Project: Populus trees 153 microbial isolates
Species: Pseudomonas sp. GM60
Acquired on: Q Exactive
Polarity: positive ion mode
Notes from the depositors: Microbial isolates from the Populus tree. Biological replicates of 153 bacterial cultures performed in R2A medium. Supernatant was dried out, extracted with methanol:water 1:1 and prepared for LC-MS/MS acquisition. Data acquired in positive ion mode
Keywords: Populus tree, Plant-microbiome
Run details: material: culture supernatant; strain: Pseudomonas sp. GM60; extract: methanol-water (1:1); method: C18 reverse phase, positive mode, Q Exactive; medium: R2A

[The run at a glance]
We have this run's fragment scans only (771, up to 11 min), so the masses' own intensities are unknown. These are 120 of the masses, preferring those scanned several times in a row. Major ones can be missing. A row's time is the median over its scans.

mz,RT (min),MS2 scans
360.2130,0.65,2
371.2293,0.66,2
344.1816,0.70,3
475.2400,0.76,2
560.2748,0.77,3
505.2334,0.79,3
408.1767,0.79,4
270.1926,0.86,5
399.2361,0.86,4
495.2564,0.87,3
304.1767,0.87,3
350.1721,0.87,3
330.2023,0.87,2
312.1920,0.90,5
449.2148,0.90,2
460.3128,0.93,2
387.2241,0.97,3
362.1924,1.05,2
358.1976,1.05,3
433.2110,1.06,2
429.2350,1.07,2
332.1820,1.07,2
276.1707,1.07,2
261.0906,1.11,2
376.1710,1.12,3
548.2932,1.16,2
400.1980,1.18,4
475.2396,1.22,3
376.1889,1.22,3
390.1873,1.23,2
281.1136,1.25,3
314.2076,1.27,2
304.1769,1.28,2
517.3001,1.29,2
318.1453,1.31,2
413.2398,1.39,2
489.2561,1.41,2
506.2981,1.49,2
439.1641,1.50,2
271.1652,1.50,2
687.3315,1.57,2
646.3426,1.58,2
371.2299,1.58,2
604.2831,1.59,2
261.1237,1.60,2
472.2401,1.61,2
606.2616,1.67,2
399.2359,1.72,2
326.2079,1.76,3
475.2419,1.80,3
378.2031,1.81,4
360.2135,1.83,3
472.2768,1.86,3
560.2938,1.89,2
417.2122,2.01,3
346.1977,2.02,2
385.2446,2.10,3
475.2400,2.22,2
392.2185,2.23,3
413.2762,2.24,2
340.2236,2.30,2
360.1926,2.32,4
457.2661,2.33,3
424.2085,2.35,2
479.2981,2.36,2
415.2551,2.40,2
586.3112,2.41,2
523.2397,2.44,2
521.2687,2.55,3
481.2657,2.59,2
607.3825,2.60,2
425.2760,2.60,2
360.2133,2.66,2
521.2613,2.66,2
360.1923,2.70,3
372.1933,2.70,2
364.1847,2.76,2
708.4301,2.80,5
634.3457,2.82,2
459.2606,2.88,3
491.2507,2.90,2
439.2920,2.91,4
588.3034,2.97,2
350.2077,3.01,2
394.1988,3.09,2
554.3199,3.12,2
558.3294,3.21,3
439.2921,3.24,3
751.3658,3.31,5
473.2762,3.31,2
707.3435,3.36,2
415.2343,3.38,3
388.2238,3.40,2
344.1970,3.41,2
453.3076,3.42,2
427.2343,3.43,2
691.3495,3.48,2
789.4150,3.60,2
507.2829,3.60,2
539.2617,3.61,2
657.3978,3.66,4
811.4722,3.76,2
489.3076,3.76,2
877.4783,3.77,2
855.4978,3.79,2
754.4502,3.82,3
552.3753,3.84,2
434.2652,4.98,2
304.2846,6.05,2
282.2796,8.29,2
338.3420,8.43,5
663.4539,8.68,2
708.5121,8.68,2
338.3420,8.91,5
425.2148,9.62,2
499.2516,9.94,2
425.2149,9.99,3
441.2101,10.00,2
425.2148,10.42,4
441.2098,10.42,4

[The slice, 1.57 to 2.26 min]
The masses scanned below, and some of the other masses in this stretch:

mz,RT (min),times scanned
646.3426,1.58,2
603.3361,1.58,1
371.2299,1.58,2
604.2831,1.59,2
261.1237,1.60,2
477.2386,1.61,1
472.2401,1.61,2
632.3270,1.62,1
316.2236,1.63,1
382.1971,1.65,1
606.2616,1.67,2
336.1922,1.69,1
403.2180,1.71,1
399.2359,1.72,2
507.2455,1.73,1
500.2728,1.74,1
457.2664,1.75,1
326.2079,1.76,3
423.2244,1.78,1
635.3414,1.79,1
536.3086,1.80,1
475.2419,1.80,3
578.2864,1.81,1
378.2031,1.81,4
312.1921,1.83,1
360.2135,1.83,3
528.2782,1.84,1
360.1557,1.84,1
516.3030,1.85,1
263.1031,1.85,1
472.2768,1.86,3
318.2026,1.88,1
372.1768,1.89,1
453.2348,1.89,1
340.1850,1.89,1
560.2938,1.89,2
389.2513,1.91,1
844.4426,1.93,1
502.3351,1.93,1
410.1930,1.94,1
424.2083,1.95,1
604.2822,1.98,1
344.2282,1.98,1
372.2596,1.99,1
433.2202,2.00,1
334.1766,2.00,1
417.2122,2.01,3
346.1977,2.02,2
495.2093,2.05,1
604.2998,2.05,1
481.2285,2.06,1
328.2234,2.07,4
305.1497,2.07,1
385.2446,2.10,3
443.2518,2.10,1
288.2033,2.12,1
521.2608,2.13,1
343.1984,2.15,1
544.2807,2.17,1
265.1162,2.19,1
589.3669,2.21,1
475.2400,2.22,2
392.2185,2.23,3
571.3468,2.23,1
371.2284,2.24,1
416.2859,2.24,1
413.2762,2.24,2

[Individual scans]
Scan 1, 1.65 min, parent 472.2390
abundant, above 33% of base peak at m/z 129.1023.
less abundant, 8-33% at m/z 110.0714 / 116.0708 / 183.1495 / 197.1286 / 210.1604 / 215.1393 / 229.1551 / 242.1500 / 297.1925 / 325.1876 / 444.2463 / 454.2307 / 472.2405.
Best ion formula, uncertain: C20H34N5O8+. A better scan would help confirm this.
Annotated peaks:
- m/z 110.0714 C5H8N3+
- m/z 116.0708 C5H10NO2+
- m/z 183.1495 C10H19N2O+
- m/z 197.1286 C10H17N2O2+
- m/z 210.1604 C11H20N3O+
- m/z 215.1393 C10H19N2O3+
- m/z 229.1551 C11H21N2O3+
- m/z 242.1500 C11H20N3O3+
- m/z 297.1925 C14H25N4O3+ (C6H9NO5 lost)
- m/z 325.1876 C15H25N4O4+ (C5H9NO4 lost)
- m/z 444.2463 C19H34N5O7+ (CO lost)
- m/z 454.2307 C20H32N5O7+ (H2O lost)
- m/z 472.2405 precursor

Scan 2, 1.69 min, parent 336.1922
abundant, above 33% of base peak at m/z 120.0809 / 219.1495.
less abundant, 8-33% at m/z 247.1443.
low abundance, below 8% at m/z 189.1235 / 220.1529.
Tentatively Phe-Val-Ala, CC(NC(=O)C(NC(=O)C(N)Cc1ccccc1)C(C)C)C(=O)O or a related isomer (C17H25N3O4, [M+H]+).
Annotated peaks:
- m/z 189.1235 C8H17N2O3+ (C9H9NO lost)
- m/z 219.1495 C13H19N2O+ (C4H7NO3 lost)
- m/z 247.1443 C14H19N2O2+ (C3H7NO2 lost)
Possible structures for C17H25N3O4 [M+H]+ (probability):
- 0.35 Phe-Val-Ala, CC(NC(=O)C(NC(=O)C(N)Cc1ccccc1)C(C)C)C(=O)O
- 0.65 none of these

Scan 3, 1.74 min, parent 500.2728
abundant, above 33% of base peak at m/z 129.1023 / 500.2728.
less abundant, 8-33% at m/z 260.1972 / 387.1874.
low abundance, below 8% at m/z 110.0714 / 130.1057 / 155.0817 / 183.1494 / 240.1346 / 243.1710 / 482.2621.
Best ion formula, uncertain: C22H38N5O8+.
Annotated peaks:
- m/z 110.0714 C5H8N3+
- m/z 155.0817 C7H11N2O2+
- m/z 183.1494 C10H19N2O+
- m/z 240.1346 C11H18N3O3+
- m/z 243.1710 C12H23N2O3+
- m/z 260.1972 C12H26N3O3+
- m/z 387.1874 C16H27N4O7+ (C6H11NO lost)
- m/z 482.2621 C22H36N5O7+ (H2O lost)
- m/z 500.2728 precursor

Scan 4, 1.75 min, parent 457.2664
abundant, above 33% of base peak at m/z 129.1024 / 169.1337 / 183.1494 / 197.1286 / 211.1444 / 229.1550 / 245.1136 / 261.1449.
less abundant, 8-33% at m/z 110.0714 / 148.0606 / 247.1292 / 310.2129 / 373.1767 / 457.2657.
C21H37N4O7+; most likely C21H36N4O7 as [M+H]+. No structure assigned.
Annotated peaks:
- m/z 110.0714 C5H8N3+
- m/z 148.0606 C5H10NO4+
- m/z 169.1337 C9H17N2O+
- m/z 183.1494 C10H19N2O+
- m/z 197.1286 C10H17N2O2+
- m/z 211.1444 C11H19N2O2+
- m/z 229.1550 C11H21N2O3+
- m/z 245.1136 C10H17N2O5+
- m/z 247.1292 C10H19N2O5+
- m/z 261.1449 C11H21N2O5+ (C10H16N2O2 lost)
- m/z 310.2129 C16H28N3O3+ (C5H9NO4 lost)
- m/z 457.2657 precursor

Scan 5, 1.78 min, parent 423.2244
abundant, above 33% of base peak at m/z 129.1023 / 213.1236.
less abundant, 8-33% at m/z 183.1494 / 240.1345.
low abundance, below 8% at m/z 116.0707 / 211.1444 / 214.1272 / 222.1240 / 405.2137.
Tentatively Glu-Lys-Phe, NCCCCC(NC(=O)C(N)CCC(=O)O)C(=O)NC(Cc1ccccc1)C(=O)O or a related isomer (C20H30N4O6, [M+H]+).
Annotated peaks:
- m/z 116.0707 C5H10NO2+
- m/z 183.1494 C10H19N2O+
- m/z 211.1444 C11H19N2O2+
- m/z 213.1236 C10H17N2O3+
- m/z 222.1240 C11H16N3O2+
- m/z 240.1345 C11H18N3O3+ (C9H13NO3 lost)
- m/z 405.2137 C20H29N4O5+ (H2O lost)
Possible structures for C20H30N4O6 [M+H]+ (probability):
- 0.22 Glu-Lys-Phe, NCCCCC(NC(=O)C(N)CCC(=O)O)C(=O)NC(Cc1ccccc1)C(=O)O
- 0.78 none of these

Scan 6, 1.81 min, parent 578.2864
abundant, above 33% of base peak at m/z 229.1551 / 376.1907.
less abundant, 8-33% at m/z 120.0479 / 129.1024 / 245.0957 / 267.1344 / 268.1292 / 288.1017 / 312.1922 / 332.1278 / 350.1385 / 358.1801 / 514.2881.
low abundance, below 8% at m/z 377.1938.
Best ion formula, uncertain: C24H44N5O9S+.
Annotated peaks:
- m/z 120.0479 C4H10NOS+
- m/z 229.1551 C11H21N2O3+
- m/z 267.1344 C13H19N2O4+
- m/z 268.1292 C12H18N3O4+
- m/z 312.1922 C15H26N3O4+
- m/z 332.1278 C13H22N3O5S+
- m/z 350.1385 C13H24N3O6S+
- m/z 358.1801 C16H28N3O4S+
- m/z 376.1907 C16H30N3O5S+
- m/z 514.2881 C23H40N5O8+ (CH4OS lost)

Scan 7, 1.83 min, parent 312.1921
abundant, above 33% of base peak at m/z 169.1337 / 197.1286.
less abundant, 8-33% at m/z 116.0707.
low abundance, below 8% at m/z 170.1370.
Tentatively Pro-Val-Pro, CC(C)C(NC(=O)C1CCCN1)C(=O)N1CCCC1C(=O)O or a related isomer (C15H25N3O4, [M+H]+). Class: Carboxylic acids and derivatives.
Annotated peaks:
- m/z 116.0707 C5H10NO2+ (C10H16N2O2 lost)
- m/z 169.1337 C9H17N2O+ (C6H9NO3 lost)
- m/z 197.1286 C10H17N2O2+ (C5H9NO2 lost)
Possible structures for C15H25N3O4 [M+H]+ (probability):
- 0.30 Pro-Val-Pro, CC(C)C(NC(=O)C1CCCN1)C(=O)N1CCCC1C(=O)O
- 0.11 Val-pro-pro, CC(C)C(N)C(=O)N1CCCC1C(=O)N1CCCC1C(=O)O
- 0.59 none of these

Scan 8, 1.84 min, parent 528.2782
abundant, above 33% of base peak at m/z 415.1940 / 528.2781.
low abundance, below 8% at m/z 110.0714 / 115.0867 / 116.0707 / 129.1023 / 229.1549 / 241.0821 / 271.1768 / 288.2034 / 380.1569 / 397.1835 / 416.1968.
C22H38N7O8+; most likely C22H37N7O8 as [M+H]+. No structure assigned.
Annotated peaks:
- m/z 110.0714 C5H8N3+
- m/z 115.0867 C5H11N2O+
- m/z 116.0707 C5H10NO2+
- m/z 229.1549 C11H21N2O3+
- m/z 241.0821 C10H13N2O5+
- m/z 271.1768 C12H23N4O3+
- m/z 288.2034 C12H26N5O3+
- m/z 380.1569 C16H22N5O6+ (C6H16N2O2 lost)
- m/z 397.1835 C16H25N6O6+ (C6H13NO2 lost)
- m/z 415.1940 C16H27N6O7+ (C6H11NO lost)
- m/z 528.2781 precursor

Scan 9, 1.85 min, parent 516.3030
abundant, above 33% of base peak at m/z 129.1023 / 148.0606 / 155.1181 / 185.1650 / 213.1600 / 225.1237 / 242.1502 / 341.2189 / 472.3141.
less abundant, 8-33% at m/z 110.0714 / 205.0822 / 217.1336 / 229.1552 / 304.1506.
Neutral losses: CO2 to 472.3141. By mass alone: 155.1181 C8H15N2O+, 148.0606 C5H10NO4+, 110.0714 C5H8N3+. Ranked ion formulas (unconfirmed): C23H42N5O8+, score 0.29.

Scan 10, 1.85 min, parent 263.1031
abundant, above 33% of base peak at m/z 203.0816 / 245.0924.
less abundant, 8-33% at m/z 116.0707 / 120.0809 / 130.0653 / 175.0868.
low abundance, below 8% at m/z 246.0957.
Tentatively O=C(O)CC1NC(=O)C(Cc2ccccc2)NC1=O or a related isomer (C13H14N2O4, [M+H]+).
Annotated peaks:
- m/z 116.0707 C5H10NO2+ (C8H5NO2 lost)
- m/z 130.0653 C9H8N+ (C4H7NO4 lost)
- m/z 175.0868 C10H11N2O+ (C3H4O3 lost)
- m/z 203.0816 C11H11N2O2+ (C2H4O2 lost)
- m/z 245.0924 C13H13N2O3+ (H2O lost)

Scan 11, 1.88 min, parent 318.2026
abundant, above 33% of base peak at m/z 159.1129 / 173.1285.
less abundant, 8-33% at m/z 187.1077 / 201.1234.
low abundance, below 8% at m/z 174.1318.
C14H28N3O5+; most likely C14H27N3O5 as [M+H]+. No structure assigned.
Annotated peaks:
- m/z 159.1129 C7H15N2O2+ (C7H13NO3 lost)
- m/z 173.1285 C8H17N2O2+ (C6H11NO3 lost)
- m/z 187.1077 C8H15N2O3+ (C6H13NO2 lost)
- m/z 201.1234 C9H17N2O3+ (C5H11NO2 lost)
Possible structures for C14H27N3O5 [M+H]+ (probability):
- 0.25 Ser-Val-Leu, CC(C)CC(NC(=O)C(NC(=O)C(N)CO)C(C)C)C(=O)O
- 0.12 Ser-Val-Ile, CCC(C)C(NC(=O)C(NC(=O)C(N)CO)C(C)C)C(=O)O
- 0.63 none of these

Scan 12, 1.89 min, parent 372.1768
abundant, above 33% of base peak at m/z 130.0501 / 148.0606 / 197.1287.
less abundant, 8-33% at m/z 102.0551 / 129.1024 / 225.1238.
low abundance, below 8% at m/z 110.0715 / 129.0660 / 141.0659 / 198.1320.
C16H26N3O7+; most likely C16H25N3O7 as [M+H]+. No structure assigned. Class: Polypeptides.
Annotated peaks:
- m/z 102.0551 C4H8NO2+
- m/z 110.0715 C5H8N3+
- m/z 129.0660 C5H9N2O2+
- m/z 130.0501 C5H8NO3+
- m/z 141.0659 C6H9N2O2+
- m/z 148.0606 C5H10NO4+
- m/z 197.1287 C10H17N2O2+ (C6H9NO5 lost)
- m/z 225.1238 C11H17N2O3+ (C5H9NO4 lost)
Possible structures for C16H25N3O7 [M+H]+ (probability):
- 0.11 CC(C)CC(NC(=O)C1CCC(=O)N1)C(=O)NC(CCC(=O)O)C(=O)O (in silico)
- 0.03 CCC(C)C(NC(=O)C1CCC(=O)N1)C(=O)NC(CCC(=O)O)C(=O)O (in silico)
- 0.86 none of these

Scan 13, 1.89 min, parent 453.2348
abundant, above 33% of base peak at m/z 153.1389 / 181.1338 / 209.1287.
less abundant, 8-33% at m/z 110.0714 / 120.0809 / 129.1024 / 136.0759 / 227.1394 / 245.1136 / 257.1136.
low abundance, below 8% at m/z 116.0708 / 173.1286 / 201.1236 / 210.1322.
C21H33N4O7+; most likely C21H32N4O7 as [M+H]+. No structure assigned.
Annotated peaks:
- m/z 110.0714 C5H8N3+
- m/z 116.0708 C5H10NO2+
- m/z 136.0759 C8H10NO+
- m/z 153.1389 C9H17N2+
- m/z 173.1286 C8H17N2O2+
- m/z 181.1338 C10H17N2O+
- m/z 201.1236 C9H17N2O3+
- m/z 209.1287 C11H17N2O2+
- m/z 227.1394 C11H19N2O3+
- m/z 245.1136 C10H17N2O5+
- m/z 257.1136 C11H17N2O5+ (C10H16N2O2 lost)

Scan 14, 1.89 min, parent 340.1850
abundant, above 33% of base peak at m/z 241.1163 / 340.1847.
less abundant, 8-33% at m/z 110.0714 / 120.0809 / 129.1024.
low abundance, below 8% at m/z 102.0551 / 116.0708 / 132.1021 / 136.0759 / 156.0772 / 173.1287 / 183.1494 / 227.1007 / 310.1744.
Elutes with scan 11, and the two masses fit one molecule, C14H27N3O5, as [M+H]+ there and [M+Na]+ here. So this ion is probably C14H27N3NaO5+.
Annotated peaks:
- m/z 102.0551 C4H8NO2+
- m/z 110.0714 C5H8N3+
- m/z 116.0708 C5H10NO2+
- m/z 132.1021 C6H14NO2+
- m/z 136.0759 C8H10NO+
- m/z 156.0772 C6H10N3O2+ (C8H17NaO3 lost)
- m/z 173.1287 C8H17N2O2+ (C6H10NNaO3 lost)
- m/z 183.1494 C10H19N2O+ (C4H8NNaO4 lost)
- m/z 227.1007 C8H16N2NaO4+ (C6H11NO lost)
- m/z 241.1163 C9H18N2NaO4+ (C5H9NO lost)
- m/z 310.1744 C13H25N3NaO4+ (CH2O lost)
- m/z 340.1847 precursor

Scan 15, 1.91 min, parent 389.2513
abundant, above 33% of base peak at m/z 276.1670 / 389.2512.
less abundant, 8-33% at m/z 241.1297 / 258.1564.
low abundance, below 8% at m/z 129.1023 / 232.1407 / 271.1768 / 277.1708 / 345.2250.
Best ion formula, uncertain: C16H33N6O5+.
Annotated peaks:
- m/z 232.1407 C8H18N5O3+ (C8H15NO2 lost)
- m/z 241.1297 C10H17N4O3+ (C6H16N2O2 lost)
- m/z 258.1564 C10H20N5O3+ (C6H13NO2 lost)
- m/z 271.1768 C12H23N4O3+ (C4H10N2O2 lost)
- m/z 276.1670 C10H22N5O4+ (C6H11NO lost)
- m/z 345.2250 C14H29N6O4+ (C2H4O lost)
- m/z 389.2512 precursor

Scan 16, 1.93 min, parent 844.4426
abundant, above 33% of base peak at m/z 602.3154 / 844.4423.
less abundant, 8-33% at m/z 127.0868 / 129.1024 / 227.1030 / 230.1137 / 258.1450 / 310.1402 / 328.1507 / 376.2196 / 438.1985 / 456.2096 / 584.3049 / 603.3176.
Best ion formula, uncertain: C36H62N9O14+.
Annotated peaks:
- m/z 127.0868 C6H11N2O+
- m/z 227.1030 C10H15N2O4+
- m/z 230.1137 C9H16N3O4+
- m/z 258.1450 C11H20N3O4+
- m/z 844.4423 precursor

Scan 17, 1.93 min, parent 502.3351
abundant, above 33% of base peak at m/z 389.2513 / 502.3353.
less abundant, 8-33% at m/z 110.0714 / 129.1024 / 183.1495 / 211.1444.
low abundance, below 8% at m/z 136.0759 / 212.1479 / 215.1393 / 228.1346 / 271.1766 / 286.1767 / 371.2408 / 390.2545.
C22H44N7O6+; most likely C22H43N7O6 as [M+H]+. No structure assigned.
Annotated peaks:
- m/z 110.0714 C5H8N3+
- m/z 136.0759 C8H10NO+
- m/z 183.1495 C10H19N2O+
- m/z 211.1444 C11H19N2O2+
- m/z 215.1393 C10H19N2O3+
- m/z 228.1346 C10H18N3O3+
- m/z 271.1766 C12H23N4O3+
- m/z 286.1767 C13H24N3O4+
- m/z 371.2408 C16H31N6O4+ (C6H13NO2 lost)
- m/z 389.2513 C16H33N6O5+ (C6H11NO lost)
- m/z 502.3353 precursor

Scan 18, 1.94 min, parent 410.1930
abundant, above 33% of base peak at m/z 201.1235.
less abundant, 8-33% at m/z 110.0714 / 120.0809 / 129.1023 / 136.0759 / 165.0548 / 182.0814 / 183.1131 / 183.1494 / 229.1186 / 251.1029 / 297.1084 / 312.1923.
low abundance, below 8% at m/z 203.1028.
Tentatively Ile-Asp-Tyr, CCC(C)C(N)C(=O)NC(CC(=O)O)C(=O)NC(Cc1ccc(O)cc1)C(=O)O or a related isomer (C19H27N3O7, [M+H]+).
Annotated peaks:
- m/z 110.0714 C5H8N3+
- m/z 136.0759 C8H10NO+
- m/z 165.0548 C9H9O3+
- m/z 182.0814 C9H12NO3+
- m/z 183.1131 C9H15N2O2+
- m/z 183.1494 C10H19N2O+
- m/z 201.1235 C9H17N2O3+
- m/z 203.1028 C8H15N2O4+
- m/z 229.1186 C10H17N2O4+ (C9H11NO3 lost)
- m/z 251.1029 C12H15N2O4+ (C7H13NO3 lost)
- m/z 297.1084 C13H17N2O6+ (C6H11NO lost)
- m/z 312.1923 C15H26N3O4+ (C4H2O3 lost)

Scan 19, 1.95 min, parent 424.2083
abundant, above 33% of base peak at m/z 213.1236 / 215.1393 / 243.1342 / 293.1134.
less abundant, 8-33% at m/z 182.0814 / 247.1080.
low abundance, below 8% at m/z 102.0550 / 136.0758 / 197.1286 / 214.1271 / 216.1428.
Tentatively Ile-Tyr-Glu, CCC(C)C(N)C(=O)NC(Cc1ccc(O)cc1)C(=O)NC(CCC(=O)O)C(=O)O or a related isomer (C20H29N3O7, [M+H]+).
Annotated peaks:
- m/z 102.0550 C4H8NO2+
- m/z 136.0758 C8H10NO+
- m/z 182.0814 C9H12NO3+
- m/z 197.1286 C10H17N2O2+
- m/z 213.1236 C10H17N2O3+
- m/z 215.1393 C10H19N2O3+
- m/z 243.1342 C11H19N2O4+ (C9H11NO3 lost)
- m/z 247.1080 C13H15N2O3+ (C7H15NO4 lost)
- m/z 293.1134 C14H17N2O5+ (C6H13NO2 lost)

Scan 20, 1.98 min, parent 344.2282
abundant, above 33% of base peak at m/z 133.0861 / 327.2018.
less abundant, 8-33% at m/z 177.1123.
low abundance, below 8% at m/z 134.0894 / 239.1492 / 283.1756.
[M+NH4]+ of C14H30O8, probably heptaethylene glycol, OCCOCCOCCOCCOCCOCCOCCO.
Annotated peaks:
- m/z 133.0861 C6H13O3+
- m/z 177.1123 C8H17O4+
- m/z 239.1492 C10H23O6+ (C4H11NO2 lost)
- m/z 283.1756 C12H27O7+ (C2H7NO lost)
- m/z 327.2018 C14H31O8+ (NH3 lost)
Possible structures for C14H30O8 [M+NH4]+ (probability):
- 0.80 heptaethylene glycol, OCCOCCOCCOCCOCCOCCOCCO
- 0.20 none of these

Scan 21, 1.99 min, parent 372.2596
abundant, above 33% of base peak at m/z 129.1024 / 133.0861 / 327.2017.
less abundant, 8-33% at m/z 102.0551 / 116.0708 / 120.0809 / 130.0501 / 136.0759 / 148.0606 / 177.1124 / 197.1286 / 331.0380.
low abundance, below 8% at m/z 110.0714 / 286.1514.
Neutral losses: C2H7N to 327.2017. By mass alone: 148.0606 C5H10NO4+, 136.0759 C8H10NO+, 133.0861 C6H13O3+, 130.0501 C5H8NO3+, 116.0708 C5H10NO2+, 110.0714 C5H8N3+, 102.0551 C4H8NO2+.

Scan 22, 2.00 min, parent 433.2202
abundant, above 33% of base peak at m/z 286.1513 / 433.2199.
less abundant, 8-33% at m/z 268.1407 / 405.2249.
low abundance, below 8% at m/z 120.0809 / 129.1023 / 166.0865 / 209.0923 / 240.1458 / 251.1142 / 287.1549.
C20H29N6O5+; most likely C20H28N6O5 as [M+H]+. No structure assigned.
Annotated peaks:
- m/z 166.0865 C9H12NO2+
- m/z 209.0923 C10H13N2O3+
- m/z 240.1458 C10H18N5O2+ (C10H11NO3 lost)
- m/z 251.1142 C11H15N4O3+ (C9H14N2O2 lost)
- m/z 268.1407 C11H18N5O3+ (C9H11NO2 lost)
- m/z 286.1513 C11H20N5O4+ (C9H9NO lost)
- m/z 405.2249 C19H29N6O4+ (CO lost)
- m/z 433.2199 precursor

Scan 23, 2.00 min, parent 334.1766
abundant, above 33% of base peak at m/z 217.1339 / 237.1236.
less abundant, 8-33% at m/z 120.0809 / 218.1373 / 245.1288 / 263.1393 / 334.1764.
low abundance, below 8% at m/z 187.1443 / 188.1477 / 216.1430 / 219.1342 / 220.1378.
Tentatively Pro-Phe-Ala, CC(NC(=O)C(Cc1ccccc1)NC(=O)C1CCCN1)C(=O)O or a related isomer (C17H23N3O4, [M+H]+).
Annotated peaks:
- m/z 187.1443 C9H19N2O2+ (C8H5NO2 lost)
- m/z 217.1339 C13H17N2O+ (C4H7NO3 lost)
- m/z 219.1342 C9H19N2O4+ (C8H5N lost)
- m/z 237.1236 C12H17N2O3+ (C5H7NO lost)
- m/z 245.1288 C14H17N2O2+ (C3H7NO2 lost)
- m/z 263.1393 C14H19N2O3+ (C3H5NO lost)
- m/z 334.1764 precursor
Possible structures for C17H23N3O4 [M+H]+ (probability):
- 0.38 Pro-Phe-Ala, CC(NC(=O)C(Cc1ccccc1)NC(=O)C1CCCN1)C(=O)O
- 0.62 none of these

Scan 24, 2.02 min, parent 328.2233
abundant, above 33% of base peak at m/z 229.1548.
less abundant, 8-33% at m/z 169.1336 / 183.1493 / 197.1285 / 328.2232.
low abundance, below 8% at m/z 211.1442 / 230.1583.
Tentatively Diprotin B, CC(C)CC(NC(=O)C1CCCN1C(=O)C(N)C(C)C)C(=O)O or a related isomer (C16H29N3O4, [M+H]+).
Annotated peaks:
- m/z 169.1336 C9H17N2O+ (C7H13NO3 lost)
- m/z 183.1493 C10H19N2O+ (C6H11NO3 lost)
- m/z 197.1285 C10H17N2O2+ (C6H13NO2 lost)
- m/z 211.1442 C11H19N2O2+ (C5H11NO2 lost)
- m/z 229.1548 C11H21N2O3+ (C5H9NO lost)
- m/z 328.2232 precursor
Possible structures for C16H29N3O4 [M+H]+ (probability):
- 0.40 Diprotin B, CC(C)CC(NC(=O)C1CCCN1C(=O)C(N)C(C)C)C(=O)O
- 0.31 CCC(C)C(NC(=O)C1CCCN1C(=O)C(N)C(C)C)C(=O)O
- 0.29 none of these

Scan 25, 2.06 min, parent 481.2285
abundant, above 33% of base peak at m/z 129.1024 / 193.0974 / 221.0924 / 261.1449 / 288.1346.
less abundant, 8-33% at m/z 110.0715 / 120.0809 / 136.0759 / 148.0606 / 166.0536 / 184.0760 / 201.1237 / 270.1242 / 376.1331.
By mass alone: 148.0606 C5H10NO4+, 136.0759 C8H10NO+, 110.0715 C5H8N3+.

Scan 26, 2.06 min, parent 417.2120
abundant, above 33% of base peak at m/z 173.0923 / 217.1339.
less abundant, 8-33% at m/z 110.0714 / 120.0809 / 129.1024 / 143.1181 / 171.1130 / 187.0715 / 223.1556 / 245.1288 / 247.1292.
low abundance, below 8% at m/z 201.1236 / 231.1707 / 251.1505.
C21H29N4O5+; most likely C21H28N4O5 as [M+H]+. No structure assigned. A better scan would help confirm this.
Annotated peaks:
- m/z 110.0714 C5H8N3+
- m/z 143.1181 C7H15N2O+
- m/z 171.1130 C8H15N2O2+
- m/z 173.0923 C7H13N2O3+
- m/z 187.0715 C7H11N2O4+
- m/z 201.1236 C9H17N2O3+
- m/z 217.1339 C13H17N2O+
- m/z 223.1556 C11H19N4O+ (C10H10O4 lost)
- m/z 231.1707 C11H23N2O3+ (C10H6N2O2 lost)
- m/z 245.1288 C14H17N2O2+ (C7H12N2O3 lost)
- m/z 247.1292 C10H19N2O5+ (C11H10N2 lost)
- m/z 251.1505 C12H19N4O2+ (C9H10O3 lost)
Possible structures for C21H28N4O5 [M+H]+ (probability):
- 0.42 O=C(O)CNC(=O)C1CCCN1C(=O)C(Cc1ccccc1)NC(=O)C1CCCN1
- 0.58 none of these

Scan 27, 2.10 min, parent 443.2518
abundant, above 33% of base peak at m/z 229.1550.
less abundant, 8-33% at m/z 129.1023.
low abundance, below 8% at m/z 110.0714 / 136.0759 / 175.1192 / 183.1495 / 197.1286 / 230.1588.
Best ion formula, uncertain: C20H35N4O7+. A better scan would help confirm this.
Annotated peaks:
- m/z 110.0714 C5H8N3+
- m/z 136.0759 C8H10NO+
- m/z 175.1192 C6H15N4O2+
- m/z 183.1495 C10H19N2O+
- m/z 197.1286 C10H17N2O2+
- m/z 229.1550 C11H21N2O3+

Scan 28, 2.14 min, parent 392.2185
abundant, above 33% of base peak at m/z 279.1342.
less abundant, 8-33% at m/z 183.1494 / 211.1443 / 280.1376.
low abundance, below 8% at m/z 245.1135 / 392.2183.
Tentatively Ile-Pro-Tyr, CCC(C)C(N)C(=O)N1CCCC1C(=O)NC(Cc1ccc(O)cc1)C(=O)O or a related isomer (C20H29N3O5, [M+H]+).
Annotated peaks:
- m/z 183.1494 C10H19N2O+
- m/z 211.1443 C11H19N2O2+ (C9H11NO3 lost)
- m/z 245.1135 C10H17N2O5+ (C10H13N lost)
- m/z 279.1342 C14H19N2O4+ (C6H11NO lost)
- m/z 392.2183 precursor
Possible structures for C20H29N3O5 [M+H]+ (probability):
- 0.16 Ile-Pro-Tyr, CCC(C)C(N)C(=O)N1CCCC1C(=O)NC(Cc1ccc(O)cc1)C(=O)O
- 0.11 Leu-Pro-Tyr, CC(C)CC(N)C(=O)N1CCCC1C(=O)NC(Cc1ccc(O)cc1)C(=O)O
- 0.73 none of these

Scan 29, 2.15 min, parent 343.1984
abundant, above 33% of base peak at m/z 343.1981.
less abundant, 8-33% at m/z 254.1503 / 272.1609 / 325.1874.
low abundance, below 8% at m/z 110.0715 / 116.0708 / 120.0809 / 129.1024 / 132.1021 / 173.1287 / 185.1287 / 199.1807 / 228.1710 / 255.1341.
Best ion formula, uncertain: C15H27N4O5+.
Annotated peaks:
- m/z 110.0715 C5H8N3+
- m/z 116.0708 C5H10NO2+
- m/z 132.1021 C6H14NO2+
- m/z 173.1287 C8H17N2O2+ (C7H10N2O3 lost)
- m/z 185.1287 C9H17N2O2+ (C6H10N2O3 lost)
- m/z 199.1807 C11H23N2O+ (C4H4N2O4 lost)
- m/z 228.1710 C11H22N3O2+ (C4H5NO3 lost)
- m/z 254.1503 C12H20N3O3+ (C3H7NO2 lost)
- m/z 255.1341 C12H19N2O4+ (C3H8N2O lost)
- m/z 272.1609 C12H22N3O4+ (C3H5NO lost)
- m/z 325.1874 C15H25N4O4+ (H2O lost)
- m/z 343.1981 precursor

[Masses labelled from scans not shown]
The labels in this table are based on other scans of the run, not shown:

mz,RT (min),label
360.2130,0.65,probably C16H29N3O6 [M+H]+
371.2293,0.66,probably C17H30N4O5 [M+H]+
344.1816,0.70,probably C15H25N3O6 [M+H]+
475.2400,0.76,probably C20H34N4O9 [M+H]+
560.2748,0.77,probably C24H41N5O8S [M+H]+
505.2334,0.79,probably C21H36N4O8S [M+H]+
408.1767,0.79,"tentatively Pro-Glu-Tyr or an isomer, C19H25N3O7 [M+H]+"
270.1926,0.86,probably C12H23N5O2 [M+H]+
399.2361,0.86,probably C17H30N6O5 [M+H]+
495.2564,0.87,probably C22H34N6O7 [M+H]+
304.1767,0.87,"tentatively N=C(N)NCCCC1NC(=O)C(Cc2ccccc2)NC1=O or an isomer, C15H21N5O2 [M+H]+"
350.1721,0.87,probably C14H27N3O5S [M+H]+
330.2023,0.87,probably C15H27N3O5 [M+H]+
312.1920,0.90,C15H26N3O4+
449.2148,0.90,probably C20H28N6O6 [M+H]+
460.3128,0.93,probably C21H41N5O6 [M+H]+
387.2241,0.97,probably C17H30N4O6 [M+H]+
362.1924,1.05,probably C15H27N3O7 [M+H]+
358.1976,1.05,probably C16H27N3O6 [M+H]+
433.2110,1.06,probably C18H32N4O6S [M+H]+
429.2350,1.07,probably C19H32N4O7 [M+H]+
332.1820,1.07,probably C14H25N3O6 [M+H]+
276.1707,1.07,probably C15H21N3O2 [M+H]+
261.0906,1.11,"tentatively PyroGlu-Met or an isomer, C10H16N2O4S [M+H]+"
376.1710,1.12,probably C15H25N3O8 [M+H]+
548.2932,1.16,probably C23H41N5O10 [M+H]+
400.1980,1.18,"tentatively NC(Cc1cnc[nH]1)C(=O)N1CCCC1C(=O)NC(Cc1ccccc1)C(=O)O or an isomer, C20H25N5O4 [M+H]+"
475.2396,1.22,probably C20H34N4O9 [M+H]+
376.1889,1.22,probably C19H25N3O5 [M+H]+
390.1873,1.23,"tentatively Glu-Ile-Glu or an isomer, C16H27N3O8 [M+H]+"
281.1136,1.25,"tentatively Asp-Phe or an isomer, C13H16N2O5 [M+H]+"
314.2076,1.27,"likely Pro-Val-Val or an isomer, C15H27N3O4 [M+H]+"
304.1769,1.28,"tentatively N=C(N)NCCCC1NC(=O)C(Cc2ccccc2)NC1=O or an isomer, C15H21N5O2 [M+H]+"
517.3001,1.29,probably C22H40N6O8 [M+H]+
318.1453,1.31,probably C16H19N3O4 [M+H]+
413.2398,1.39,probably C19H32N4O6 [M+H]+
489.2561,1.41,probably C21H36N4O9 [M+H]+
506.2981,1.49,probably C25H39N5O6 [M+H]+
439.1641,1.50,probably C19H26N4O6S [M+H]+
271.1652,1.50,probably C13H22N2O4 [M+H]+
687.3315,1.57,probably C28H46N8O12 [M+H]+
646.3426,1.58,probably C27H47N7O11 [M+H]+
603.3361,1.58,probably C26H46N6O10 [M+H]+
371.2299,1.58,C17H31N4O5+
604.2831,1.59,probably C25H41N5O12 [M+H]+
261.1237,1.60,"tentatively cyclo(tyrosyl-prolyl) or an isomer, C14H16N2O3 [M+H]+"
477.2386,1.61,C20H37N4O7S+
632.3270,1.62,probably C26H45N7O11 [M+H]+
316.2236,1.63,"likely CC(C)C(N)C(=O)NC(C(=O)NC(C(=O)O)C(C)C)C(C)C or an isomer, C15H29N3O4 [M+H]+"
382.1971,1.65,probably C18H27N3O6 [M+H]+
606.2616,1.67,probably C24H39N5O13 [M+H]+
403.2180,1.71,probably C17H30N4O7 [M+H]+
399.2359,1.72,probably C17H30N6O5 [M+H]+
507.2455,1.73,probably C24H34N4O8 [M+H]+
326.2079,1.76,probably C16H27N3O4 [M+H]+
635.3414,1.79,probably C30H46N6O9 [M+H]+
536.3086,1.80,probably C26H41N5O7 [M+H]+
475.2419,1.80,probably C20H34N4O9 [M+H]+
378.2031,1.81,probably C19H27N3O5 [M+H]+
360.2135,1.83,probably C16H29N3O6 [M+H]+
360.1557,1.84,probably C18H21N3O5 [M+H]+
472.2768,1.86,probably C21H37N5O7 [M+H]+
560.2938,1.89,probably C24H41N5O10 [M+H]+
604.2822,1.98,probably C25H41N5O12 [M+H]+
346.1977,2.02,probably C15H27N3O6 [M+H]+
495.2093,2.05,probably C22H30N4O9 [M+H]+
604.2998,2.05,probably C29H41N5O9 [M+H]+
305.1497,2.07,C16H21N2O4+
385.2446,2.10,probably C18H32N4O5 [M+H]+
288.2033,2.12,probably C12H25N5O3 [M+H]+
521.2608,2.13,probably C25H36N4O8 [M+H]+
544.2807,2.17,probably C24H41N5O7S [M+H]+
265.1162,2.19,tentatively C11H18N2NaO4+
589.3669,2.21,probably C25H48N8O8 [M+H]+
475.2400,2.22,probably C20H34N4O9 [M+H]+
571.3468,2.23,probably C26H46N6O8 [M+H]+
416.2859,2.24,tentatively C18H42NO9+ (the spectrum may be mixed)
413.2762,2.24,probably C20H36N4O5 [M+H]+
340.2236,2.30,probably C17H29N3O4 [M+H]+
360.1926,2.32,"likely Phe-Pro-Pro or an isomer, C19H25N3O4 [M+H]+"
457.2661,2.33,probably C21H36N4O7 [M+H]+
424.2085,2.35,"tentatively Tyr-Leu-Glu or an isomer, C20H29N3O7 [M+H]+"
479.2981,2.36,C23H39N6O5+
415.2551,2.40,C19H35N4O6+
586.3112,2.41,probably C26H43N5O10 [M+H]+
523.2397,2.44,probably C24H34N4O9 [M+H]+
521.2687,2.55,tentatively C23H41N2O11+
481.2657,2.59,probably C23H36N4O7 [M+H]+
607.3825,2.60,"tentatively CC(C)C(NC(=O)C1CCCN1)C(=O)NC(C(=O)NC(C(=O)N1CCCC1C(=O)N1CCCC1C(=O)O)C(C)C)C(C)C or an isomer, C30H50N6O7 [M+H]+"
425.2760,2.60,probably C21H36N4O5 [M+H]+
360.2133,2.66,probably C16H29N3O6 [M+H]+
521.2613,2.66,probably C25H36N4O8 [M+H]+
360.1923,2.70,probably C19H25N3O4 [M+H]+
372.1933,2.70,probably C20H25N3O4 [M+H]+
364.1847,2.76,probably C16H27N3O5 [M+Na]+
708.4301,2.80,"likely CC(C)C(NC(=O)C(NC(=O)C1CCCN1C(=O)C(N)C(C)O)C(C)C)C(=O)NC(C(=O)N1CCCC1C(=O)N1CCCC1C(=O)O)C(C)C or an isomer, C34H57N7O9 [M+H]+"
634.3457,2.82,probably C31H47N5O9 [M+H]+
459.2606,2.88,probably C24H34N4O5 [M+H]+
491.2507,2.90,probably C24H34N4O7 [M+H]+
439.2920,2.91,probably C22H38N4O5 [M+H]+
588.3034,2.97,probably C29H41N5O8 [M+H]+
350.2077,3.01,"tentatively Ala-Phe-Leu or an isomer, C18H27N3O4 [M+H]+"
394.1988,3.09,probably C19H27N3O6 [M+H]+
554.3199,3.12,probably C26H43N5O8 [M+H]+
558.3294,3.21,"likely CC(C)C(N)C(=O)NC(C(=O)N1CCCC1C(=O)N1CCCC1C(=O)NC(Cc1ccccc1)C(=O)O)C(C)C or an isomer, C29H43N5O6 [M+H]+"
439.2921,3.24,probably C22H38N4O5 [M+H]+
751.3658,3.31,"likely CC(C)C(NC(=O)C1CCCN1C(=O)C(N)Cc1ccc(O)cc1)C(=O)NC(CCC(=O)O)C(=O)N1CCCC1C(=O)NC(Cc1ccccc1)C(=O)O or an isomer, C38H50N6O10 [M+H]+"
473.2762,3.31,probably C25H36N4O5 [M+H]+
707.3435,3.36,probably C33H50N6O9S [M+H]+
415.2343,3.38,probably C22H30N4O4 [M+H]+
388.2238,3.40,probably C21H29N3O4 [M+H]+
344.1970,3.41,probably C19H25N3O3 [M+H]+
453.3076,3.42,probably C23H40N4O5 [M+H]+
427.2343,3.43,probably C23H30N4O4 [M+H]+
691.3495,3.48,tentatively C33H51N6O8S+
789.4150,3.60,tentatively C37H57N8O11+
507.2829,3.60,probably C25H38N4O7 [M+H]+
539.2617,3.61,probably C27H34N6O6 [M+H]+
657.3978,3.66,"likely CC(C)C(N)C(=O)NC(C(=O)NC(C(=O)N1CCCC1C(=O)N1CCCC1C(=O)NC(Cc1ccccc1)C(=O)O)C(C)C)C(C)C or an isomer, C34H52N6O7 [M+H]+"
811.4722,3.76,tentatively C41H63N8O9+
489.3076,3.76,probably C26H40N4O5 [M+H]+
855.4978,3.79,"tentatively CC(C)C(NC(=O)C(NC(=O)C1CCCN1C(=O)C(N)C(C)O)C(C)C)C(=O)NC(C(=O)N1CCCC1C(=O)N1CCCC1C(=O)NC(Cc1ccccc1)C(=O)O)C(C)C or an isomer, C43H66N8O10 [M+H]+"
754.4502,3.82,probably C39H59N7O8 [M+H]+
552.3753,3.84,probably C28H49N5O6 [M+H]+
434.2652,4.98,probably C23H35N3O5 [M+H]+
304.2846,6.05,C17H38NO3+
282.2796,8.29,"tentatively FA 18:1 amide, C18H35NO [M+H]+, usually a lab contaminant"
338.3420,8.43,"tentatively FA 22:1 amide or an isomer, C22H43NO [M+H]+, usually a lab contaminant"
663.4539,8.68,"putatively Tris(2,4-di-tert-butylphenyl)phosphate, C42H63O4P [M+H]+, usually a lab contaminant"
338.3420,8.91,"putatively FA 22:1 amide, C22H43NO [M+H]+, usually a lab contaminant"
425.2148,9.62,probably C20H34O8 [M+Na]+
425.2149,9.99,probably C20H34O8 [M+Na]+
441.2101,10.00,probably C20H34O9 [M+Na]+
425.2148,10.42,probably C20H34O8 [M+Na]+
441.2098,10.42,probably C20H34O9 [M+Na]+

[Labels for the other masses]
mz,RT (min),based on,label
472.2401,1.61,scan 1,tentatively C20H34N5O8+
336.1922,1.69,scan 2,"tentatively Phe-Val-Ala or an isomer, C17H25N3O4 [M+H]+"
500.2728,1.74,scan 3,tentatively C22H38N5O8+
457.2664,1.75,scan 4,probably C21H36N4O7 [M+H]+
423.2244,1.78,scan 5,"tentatively Glu-Lys-Phe or an isomer, C20H30N4O6 [M+H]+"
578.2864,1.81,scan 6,tentatively C24H44N5O9S+
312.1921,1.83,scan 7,"tentatively Pro-Val-Pro or an isomer, C15H25N3O4 [M+H]+"
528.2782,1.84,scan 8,probably C22H37N7O8 [M+H]+
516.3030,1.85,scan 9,not assigned
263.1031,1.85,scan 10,"tentatively O=C(O)CC1NC(=O)C(Cc2ccccc2)NC1=O or an isomer, C13H14N2O4 [M+H]+"
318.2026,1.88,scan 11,probably C14H27N3O5 [M+H]+
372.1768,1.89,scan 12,probably C16H25N3O7 [M+H]+
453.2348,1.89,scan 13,probably C21H32N4O7 [M+H]+
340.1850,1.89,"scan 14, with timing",probably [M+Na]+ of the molecule that gives 318.2026 (C14H27N3O5)
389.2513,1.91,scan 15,tentatively C16H33N6O5+
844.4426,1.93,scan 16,tentatively C36H62N9O14+
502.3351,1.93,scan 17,probably C22H43N7O6 [M+H]+
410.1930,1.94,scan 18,"tentatively Ile-Asp-Tyr or an isomer, C19H27N3O7 [M+H]+"
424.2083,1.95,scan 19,"tentatively Ile-Tyr-Glu or an isomer, C20H29N3O7 [M+H]+"
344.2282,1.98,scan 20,"likely heptaethylene glycol, C14H30O8 [M+NH4]+, usually a lab contaminant"
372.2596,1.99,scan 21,not assigned
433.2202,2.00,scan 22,probably C20H28N6O5 [M+H]+
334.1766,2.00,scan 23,"tentatively Pro-Phe-Ala or an isomer, C17H23N3O4 [M+H]+"
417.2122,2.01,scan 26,probably C21H28N4O5 [M+H]+
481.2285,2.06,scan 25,not assigned
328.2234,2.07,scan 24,"tentatively Diprotin B or an isomer, C16H29N3O4 [M+H]+"
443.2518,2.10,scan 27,tentatively C20H35N4O7+
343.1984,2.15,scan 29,tentatively C15H27N4O5+
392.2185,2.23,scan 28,"tentatively Ile-Pro-Tyr or an isomer, C20H29N3O5 [M+H]+"
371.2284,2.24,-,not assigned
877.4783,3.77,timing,probably [M+Na]+ of the molecule that gives 855.4978 (C43H66N8O10)
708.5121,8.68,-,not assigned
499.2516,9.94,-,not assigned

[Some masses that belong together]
- At 1.88 min, 2 masses probably come from one molecule, C14H27N3O5: 318.2026 [M+H]+ and 340.1850 [M+Na]+.
- At 3.79 min, 2 masses probably come from one molecule, tentatively CC(C)C(NC(=O)C(NC(=O)C1CCCN1C(=O)C(N)C(C)O)C(C)C)C(=O)NC(C(=O)N1CCCC1C(=O)N1CCCC1C(=O)NC(Cc1ccccc1)C(=O)O)C(C)C or an isomer (C43H66N8O10): 855.4978 [M+H]+ and 877.4783 [M+Na]+.